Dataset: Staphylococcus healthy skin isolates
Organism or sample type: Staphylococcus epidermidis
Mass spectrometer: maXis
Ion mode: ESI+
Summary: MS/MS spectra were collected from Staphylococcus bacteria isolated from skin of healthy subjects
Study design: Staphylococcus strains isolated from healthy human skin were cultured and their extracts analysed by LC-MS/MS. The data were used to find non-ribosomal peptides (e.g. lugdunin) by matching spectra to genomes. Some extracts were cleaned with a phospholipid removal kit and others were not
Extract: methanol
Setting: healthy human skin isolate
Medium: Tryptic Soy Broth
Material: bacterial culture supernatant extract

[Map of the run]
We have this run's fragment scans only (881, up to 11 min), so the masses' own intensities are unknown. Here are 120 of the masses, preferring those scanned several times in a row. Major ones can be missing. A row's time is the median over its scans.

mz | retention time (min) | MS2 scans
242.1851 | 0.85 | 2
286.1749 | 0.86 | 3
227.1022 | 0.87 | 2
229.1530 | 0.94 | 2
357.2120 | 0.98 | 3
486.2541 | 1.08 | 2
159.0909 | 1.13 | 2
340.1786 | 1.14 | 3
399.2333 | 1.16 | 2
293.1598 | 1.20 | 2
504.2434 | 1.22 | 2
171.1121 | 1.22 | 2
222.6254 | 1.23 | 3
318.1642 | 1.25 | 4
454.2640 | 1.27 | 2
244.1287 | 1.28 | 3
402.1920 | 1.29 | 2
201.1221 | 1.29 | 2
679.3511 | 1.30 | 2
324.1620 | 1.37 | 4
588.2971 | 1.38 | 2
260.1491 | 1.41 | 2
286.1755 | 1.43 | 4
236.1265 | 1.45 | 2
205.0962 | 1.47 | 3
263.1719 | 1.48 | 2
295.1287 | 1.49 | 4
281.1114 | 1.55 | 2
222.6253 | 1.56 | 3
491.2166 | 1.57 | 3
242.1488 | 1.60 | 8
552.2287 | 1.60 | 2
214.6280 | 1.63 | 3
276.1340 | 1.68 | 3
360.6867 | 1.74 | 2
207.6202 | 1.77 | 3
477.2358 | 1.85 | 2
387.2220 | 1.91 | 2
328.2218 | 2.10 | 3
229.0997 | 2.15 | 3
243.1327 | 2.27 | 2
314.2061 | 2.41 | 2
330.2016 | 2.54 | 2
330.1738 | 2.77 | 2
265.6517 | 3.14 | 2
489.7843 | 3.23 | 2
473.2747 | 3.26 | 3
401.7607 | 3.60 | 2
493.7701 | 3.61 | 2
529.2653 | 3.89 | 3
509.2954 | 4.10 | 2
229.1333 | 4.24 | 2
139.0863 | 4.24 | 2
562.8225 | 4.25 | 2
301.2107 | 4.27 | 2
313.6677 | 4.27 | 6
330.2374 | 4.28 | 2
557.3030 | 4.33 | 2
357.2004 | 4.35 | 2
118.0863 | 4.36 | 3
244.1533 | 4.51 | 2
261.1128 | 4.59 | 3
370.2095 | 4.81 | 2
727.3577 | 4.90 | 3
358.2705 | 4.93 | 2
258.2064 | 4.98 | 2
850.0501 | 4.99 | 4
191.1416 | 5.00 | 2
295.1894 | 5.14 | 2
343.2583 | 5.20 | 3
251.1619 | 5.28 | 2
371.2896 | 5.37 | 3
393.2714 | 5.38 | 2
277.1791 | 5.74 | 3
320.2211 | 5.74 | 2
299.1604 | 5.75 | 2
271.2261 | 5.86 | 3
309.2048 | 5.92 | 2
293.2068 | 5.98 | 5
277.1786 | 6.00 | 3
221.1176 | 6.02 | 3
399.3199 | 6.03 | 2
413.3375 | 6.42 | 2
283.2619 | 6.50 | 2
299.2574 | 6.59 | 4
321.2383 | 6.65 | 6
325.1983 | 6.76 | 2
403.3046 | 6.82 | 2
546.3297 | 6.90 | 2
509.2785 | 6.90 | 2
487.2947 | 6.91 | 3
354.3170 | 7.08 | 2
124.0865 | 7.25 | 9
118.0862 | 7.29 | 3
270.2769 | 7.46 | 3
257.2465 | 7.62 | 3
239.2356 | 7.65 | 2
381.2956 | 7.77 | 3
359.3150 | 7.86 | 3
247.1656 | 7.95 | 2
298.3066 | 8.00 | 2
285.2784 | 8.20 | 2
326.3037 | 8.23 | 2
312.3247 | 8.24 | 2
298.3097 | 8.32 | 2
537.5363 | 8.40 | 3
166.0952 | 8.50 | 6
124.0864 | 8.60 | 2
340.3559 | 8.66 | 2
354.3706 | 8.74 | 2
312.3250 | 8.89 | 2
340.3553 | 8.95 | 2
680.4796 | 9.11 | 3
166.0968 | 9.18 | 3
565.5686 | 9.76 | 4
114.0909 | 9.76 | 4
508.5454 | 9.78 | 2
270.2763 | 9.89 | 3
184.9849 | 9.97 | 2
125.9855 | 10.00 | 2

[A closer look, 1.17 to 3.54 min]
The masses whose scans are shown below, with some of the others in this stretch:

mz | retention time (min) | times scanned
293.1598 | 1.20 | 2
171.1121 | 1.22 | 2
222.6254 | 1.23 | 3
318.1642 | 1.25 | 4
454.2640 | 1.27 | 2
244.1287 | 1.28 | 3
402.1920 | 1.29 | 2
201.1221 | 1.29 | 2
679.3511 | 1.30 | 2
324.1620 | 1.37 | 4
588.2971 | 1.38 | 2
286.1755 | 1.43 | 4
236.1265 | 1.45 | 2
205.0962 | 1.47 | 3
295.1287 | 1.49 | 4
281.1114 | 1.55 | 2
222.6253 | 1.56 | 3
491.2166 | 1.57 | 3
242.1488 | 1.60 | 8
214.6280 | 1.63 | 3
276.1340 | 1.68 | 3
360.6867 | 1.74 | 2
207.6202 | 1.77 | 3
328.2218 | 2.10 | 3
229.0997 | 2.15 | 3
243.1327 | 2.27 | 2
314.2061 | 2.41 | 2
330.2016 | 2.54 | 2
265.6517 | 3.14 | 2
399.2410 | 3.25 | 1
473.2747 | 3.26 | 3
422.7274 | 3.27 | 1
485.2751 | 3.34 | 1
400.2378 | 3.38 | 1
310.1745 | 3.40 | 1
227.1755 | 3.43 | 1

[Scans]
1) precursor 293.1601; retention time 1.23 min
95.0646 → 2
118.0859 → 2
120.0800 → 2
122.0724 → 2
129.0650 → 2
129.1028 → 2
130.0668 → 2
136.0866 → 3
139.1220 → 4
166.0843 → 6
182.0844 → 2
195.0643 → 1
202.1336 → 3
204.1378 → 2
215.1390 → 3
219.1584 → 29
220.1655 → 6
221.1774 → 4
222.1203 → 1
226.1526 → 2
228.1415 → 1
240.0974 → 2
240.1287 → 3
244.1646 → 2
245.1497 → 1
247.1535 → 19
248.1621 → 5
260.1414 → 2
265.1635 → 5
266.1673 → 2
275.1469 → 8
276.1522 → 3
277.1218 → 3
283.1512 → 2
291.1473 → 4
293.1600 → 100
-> Tentative composition C14H21N4O3+.
Annotated peaks:
- 118.0859 = C5H12NO2+
- 120.0800 = C8H10N+
- 129.0650 = C5H9N2O2+
- 129.1028 = C6H13N2O+
- 130.0668 = C9H8N+
- 136.0866 = C7H10N3+
- 139.1220 = C8H15N2+
- 202.1336 = C12H16N3+
- 204.1378 = C13H18NO+
- 215.1390 = C10H19N2O3+
- 219.1584 = C12H19N4+
- 221.1774 = C12H21N4+
- 226.1526 = C11H20N3O2+
- 247.1535 = C13H19N4O+
- 265.1635 = C13H21N4O2+
- 275.1469 = C14H19N4O2+
- 293.1600 = C14H21N4O3+ precursor

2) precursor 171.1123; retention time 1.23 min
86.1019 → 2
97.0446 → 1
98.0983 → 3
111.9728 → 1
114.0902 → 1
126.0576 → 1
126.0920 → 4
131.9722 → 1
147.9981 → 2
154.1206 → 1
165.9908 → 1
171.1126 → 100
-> Ion formula C8H15N2O2+; adduct and structure open. Possibly formed in the source.

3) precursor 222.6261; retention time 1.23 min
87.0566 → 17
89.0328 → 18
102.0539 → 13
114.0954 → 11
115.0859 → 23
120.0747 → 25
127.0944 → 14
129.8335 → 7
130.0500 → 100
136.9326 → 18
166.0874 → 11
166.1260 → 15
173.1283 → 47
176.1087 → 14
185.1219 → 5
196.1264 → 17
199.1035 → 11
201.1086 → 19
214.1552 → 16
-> Not annotated.

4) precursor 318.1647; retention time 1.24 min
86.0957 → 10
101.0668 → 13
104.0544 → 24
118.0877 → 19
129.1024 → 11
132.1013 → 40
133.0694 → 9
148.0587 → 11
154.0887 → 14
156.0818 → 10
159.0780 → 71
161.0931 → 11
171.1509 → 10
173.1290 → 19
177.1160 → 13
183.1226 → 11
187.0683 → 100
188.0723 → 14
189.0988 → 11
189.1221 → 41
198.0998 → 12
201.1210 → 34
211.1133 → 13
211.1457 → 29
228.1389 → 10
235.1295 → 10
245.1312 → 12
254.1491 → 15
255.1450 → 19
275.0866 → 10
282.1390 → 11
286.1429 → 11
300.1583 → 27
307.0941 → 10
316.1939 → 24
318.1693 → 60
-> Tentative composition C13H24N3O6+. This scan alone may not settle the call.
Structure candidates for C13H23N3O6 [M+H]+, most likely first:
- Glu-Gly-Ile, CCC(C)C(NC(=O)CNC(=O)C(N)CCC(=O)O)C(=O)O, p=0.12
- Glu-Gly-Leu, CC(C)CC(NC(=O)CNC(=O)C(N)CCC(=O)O)C(=O)O, p=0.04
- none of these, p=0.84
Annotated peaks:
- 86.0957 = C5H12N+
- 118.0877 = C5H12NO2+
- 129.1024 = C6H13N2O+
- 132.1013 = C6H14NO2+
- 148.0587 = C5H10NO4+
- 156.0818 = C11H10N+
- 161.0931 = C6H13N2O3+
- 171.1509 = C9H19N2O+
- 173.1290 = C8H17N2O2+
- 189.1221 = C8H17N2O3+
- 201.1210 = C9H17N2O3+
- 211.1457 = C11H19N2O2+
- 235.1295 = C9H19N2O5+
- 254.1491 = C12H20N3O3+
- 300.1583 = C13H22N3O5+

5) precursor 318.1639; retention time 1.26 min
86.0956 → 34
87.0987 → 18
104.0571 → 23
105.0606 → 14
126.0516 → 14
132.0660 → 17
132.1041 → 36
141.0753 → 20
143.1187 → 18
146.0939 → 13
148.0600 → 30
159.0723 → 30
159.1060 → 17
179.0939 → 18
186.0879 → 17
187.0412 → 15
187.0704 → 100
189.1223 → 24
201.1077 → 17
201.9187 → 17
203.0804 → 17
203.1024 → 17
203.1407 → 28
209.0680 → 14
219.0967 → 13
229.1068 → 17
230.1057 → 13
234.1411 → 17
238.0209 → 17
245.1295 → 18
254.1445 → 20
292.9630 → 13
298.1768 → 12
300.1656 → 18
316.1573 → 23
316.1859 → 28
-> Precursor loses C5H7NO3 to 189.1223. Fragments with one fitting formula: 86.0956 C5H12N+.

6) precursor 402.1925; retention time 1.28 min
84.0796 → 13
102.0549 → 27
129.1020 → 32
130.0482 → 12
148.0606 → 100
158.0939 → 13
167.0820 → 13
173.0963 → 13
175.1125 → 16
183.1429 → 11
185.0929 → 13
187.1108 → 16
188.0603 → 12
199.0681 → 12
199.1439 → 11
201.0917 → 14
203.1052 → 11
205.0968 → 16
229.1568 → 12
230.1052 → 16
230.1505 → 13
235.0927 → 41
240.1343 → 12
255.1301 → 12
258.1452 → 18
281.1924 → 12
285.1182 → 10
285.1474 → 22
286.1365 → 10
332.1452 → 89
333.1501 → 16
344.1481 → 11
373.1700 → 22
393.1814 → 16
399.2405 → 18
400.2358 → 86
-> Fragments with one fitting formula: 102.0549 C4H8NO2+, 84.0796 C5H10N+.

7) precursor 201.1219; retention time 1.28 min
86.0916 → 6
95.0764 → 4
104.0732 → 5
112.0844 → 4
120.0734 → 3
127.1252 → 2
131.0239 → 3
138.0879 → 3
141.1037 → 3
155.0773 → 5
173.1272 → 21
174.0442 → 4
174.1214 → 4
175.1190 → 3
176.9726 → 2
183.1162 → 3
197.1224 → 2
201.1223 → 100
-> Ion formula C9H17N2O3+; adduct and structure open. This scan alone may not settle the call.

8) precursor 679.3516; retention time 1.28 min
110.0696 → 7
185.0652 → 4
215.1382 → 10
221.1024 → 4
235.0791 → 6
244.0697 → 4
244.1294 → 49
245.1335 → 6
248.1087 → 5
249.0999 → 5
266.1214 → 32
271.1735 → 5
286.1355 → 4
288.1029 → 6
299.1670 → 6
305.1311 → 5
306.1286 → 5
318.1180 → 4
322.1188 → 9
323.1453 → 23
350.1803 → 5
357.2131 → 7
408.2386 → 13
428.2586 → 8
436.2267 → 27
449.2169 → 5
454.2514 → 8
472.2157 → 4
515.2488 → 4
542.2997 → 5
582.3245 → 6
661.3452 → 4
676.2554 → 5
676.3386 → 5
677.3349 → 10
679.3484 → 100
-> Tentative composition C29H47N10O9+. This scan alone may not settle the call.
Structure candidates for C29H46N10O9 [M+H]+, most likely first:
- CC(C)CC(NC(=O)CNC(=O)C(CCC(N)=O)NC(=O)C(N)Cc1cnc[nH]1)C(=O)N1CCCC1C(=O)NC(CCC(N)=O)C(=O)O, p=0.24
- CC(NC(=O)C(NC(=O)C(Cc1cnc[nH]1)NC(=O)C(N)CCC(N)=O)C(C)C)C(=O)N1CCCC1C(=O)NC(CCC(N)=O)C(=O)O (in silico), p=0.03
- none of these, p=0.73
Annotated peaks:
- 110.0696 = C5H8N3+
- 582.3245 = C26H44N7O8+
- 661.3452 = C29H45N10O8+
- 679.3484 = C29H47N10O9+ precursor

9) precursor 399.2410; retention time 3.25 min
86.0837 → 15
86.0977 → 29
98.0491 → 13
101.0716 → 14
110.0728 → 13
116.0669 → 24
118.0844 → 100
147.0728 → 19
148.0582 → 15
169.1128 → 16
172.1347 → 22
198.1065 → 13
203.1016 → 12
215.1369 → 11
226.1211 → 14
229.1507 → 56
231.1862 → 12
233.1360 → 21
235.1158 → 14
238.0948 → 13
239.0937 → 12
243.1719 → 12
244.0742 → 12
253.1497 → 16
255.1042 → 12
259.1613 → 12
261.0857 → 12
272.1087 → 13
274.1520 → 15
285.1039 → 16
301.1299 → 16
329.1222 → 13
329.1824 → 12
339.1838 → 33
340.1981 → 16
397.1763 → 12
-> Fragments with one fitting formula: 172.1347 C9H18NO2+, 118.0844 C5H12NO2+, 101.0716 C4H9N2O+, 86.0977 C5H12N+.

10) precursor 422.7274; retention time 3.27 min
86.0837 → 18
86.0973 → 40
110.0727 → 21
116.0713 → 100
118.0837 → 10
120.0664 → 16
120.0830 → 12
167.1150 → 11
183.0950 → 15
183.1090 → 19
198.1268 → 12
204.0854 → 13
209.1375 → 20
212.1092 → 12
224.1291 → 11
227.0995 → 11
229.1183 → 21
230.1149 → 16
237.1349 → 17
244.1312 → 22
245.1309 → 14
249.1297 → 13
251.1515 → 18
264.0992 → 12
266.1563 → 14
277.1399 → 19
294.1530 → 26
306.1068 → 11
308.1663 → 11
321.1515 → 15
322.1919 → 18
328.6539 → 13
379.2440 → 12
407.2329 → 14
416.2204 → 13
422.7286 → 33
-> Fragments with one fitting formula: 116.0713 C5H10NO2+, 86.0973 C5H12N+.

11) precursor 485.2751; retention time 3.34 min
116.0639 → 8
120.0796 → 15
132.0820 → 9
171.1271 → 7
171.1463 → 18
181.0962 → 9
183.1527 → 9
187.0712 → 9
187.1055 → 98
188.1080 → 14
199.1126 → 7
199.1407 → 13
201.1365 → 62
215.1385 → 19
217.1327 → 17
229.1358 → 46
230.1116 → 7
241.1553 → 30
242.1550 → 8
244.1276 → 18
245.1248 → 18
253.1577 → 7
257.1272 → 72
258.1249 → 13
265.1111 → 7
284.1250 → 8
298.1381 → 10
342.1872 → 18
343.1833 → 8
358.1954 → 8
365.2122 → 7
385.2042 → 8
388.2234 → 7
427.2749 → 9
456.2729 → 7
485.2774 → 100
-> C26H37N4O5+; most likely C26H36N4O5 as [M+H]+. No structure assigned. This scan alone may not settle the call.
Annotated peaks:
- 120.0796 = C8H10N+
- 132.0820 = C9H10N+
- 181.0962 = C9H13N2O2+
- 187.0712 = C7H11N2O4+
- 187.1055 = C8H15N2O3+
- 199.1126 = C14H15O+
- 215.1385 = C10H19N2O3+
- 217.1327 = C13H17N2O+
- 229.1358 = C14H17N2O+
- 230.1116 = C9H16N3O4+
- 241.1553 = C12H21N2O3+
- 242.1550 = C16H20NO+
- 244.1276 = C10H18N3O4+
- 245.1248 = C9H17N4O4+
- 253.1577 = C18H21O+
- 257.1272 = C15H17N2O2+
- 265.1111 = C15H13N4O+
- 298.1381 = C13H20N3O5+
- 342.1872 = C24H24NO+
- 343.1833 = C23H23N2O+
- 365.2122 = C24H29O3+
- 388.2234 = C21H30N3O4+
- 427.2749 = C24H35N4O3+
- 485.2774 = C26H37N4O5+ precursor

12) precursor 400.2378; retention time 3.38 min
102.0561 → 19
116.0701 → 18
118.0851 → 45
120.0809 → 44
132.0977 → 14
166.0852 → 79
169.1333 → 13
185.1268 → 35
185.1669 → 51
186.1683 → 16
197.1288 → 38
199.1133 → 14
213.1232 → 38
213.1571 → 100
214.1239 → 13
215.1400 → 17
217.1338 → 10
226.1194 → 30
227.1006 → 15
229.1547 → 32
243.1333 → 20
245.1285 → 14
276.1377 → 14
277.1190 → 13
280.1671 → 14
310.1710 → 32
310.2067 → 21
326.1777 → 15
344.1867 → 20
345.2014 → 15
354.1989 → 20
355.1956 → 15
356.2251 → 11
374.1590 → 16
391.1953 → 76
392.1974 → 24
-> Precursor loses C2H6O to 354.1989. Fragments with one fitting formula: 118.0851 C5H12NO2+, 116.0701 C5H10NO2+, 102.0561 C4H8NO2+.

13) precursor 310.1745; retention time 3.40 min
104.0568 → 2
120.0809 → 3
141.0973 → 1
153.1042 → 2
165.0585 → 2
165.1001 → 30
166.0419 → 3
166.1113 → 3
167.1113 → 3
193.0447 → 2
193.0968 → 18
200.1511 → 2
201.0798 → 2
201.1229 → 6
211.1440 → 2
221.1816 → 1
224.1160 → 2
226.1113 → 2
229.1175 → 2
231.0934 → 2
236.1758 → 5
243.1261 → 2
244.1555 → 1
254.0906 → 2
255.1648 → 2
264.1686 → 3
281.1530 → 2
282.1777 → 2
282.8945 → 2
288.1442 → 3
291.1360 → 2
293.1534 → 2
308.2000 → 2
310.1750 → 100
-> C15H24N3O4+; most likely C15H23N3O4 as [M+H]+. No structure assigned. This scan alone may not settle the call.
Annotated peaks:
- 120.0809 = C8H10N+
- 193.0968 = C10H13N2O2+
- 201.1229 = C9H17N2O3+
- 211.1440 = C11H19N2O2+
- 224.1160 = C14H14N3+
- 229.1175 = C10H17N2O4+
- 236.1758 = C13H22N3O+
- 264.1686 = C14H22N3O2+
- 282.1777 = C14H24N3O3+
- 310.1750 = C15H24N3O4+ precursor

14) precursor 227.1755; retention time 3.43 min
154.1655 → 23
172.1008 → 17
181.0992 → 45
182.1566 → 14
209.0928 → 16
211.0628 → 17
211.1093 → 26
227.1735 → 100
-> Tentative composition C12H23N2O2+. This scan alone may not settle the call. Some main peaks are unassigned, so the spectrum may be mixed.

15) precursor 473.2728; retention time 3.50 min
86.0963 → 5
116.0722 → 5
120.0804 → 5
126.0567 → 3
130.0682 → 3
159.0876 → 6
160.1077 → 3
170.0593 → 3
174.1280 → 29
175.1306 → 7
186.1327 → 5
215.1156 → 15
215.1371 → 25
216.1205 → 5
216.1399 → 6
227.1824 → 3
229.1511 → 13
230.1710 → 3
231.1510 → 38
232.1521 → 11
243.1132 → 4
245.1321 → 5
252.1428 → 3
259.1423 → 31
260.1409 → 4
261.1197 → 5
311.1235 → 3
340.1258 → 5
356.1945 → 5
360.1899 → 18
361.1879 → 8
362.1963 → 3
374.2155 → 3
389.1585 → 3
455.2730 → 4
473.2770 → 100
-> Tentative composition C25H37N4O5+. This scan alone may not settle the call.
Annotated peaks:
- 86.0963 = C5H12N+
- 116.0722 = C5H10NO2+
- 120.0804 = C8H10N+
- 126.0567 = C6H8NO2+
- 159.0876 = C5H11N4O2+
- 160.1077 = C6H14N3O2+
- 170.0593 = C11H8NO+
- 174.1280 = C12H16N+
- 215.1371 = C10H19N2O3+
- 231.1510 = C14H19N2O+
- 243.1132 = C14H15N2O2+
- 245.1321 = C19H17+
- 261.1197 = C9H17N4O5+
- 356.1945 = C20H26N3O3+
- 360.1899 = C19H26N3O4+
- 473.2770 = C25H37N4O5+ precursor

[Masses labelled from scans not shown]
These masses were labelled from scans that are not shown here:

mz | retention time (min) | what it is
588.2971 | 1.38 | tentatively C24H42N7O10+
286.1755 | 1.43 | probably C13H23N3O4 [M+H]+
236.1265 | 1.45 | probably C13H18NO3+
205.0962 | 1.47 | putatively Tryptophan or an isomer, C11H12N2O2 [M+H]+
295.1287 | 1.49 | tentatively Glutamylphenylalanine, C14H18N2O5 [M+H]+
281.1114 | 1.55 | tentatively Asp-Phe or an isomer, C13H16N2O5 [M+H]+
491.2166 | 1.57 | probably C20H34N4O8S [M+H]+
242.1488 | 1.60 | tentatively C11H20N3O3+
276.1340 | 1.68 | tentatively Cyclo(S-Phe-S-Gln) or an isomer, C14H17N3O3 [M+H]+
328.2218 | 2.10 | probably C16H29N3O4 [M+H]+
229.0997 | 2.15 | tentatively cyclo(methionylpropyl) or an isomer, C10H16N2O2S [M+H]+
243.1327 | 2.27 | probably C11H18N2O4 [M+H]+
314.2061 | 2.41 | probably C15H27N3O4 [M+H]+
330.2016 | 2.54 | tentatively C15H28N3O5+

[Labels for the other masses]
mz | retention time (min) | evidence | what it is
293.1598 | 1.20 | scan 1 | tentatively C14H21N4O3+
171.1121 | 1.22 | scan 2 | probably C8H15N2O2+
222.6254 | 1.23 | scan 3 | unknown
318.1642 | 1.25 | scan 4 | tentatively C13H24N3O6+
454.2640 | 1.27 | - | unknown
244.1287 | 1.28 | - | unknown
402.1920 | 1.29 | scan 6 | unknown
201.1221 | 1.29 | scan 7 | probably C9H17N2O3+
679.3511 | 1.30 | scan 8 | tentatively C29H47N10O9+
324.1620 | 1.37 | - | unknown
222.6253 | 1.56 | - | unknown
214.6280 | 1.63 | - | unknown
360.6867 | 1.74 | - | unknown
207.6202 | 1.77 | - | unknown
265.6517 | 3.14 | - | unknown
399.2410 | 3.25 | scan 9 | unknown
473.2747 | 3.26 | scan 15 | tentatively C25H37N4O5+
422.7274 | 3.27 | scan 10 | unknown
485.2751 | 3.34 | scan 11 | probably C26H36N4O5 [M+H]+
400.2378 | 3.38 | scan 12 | unknown
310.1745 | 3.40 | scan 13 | probably C15H23N3O4 [M+H]+
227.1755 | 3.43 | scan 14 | tentatively C12H23N2O2+ (the spectrum may be mixed)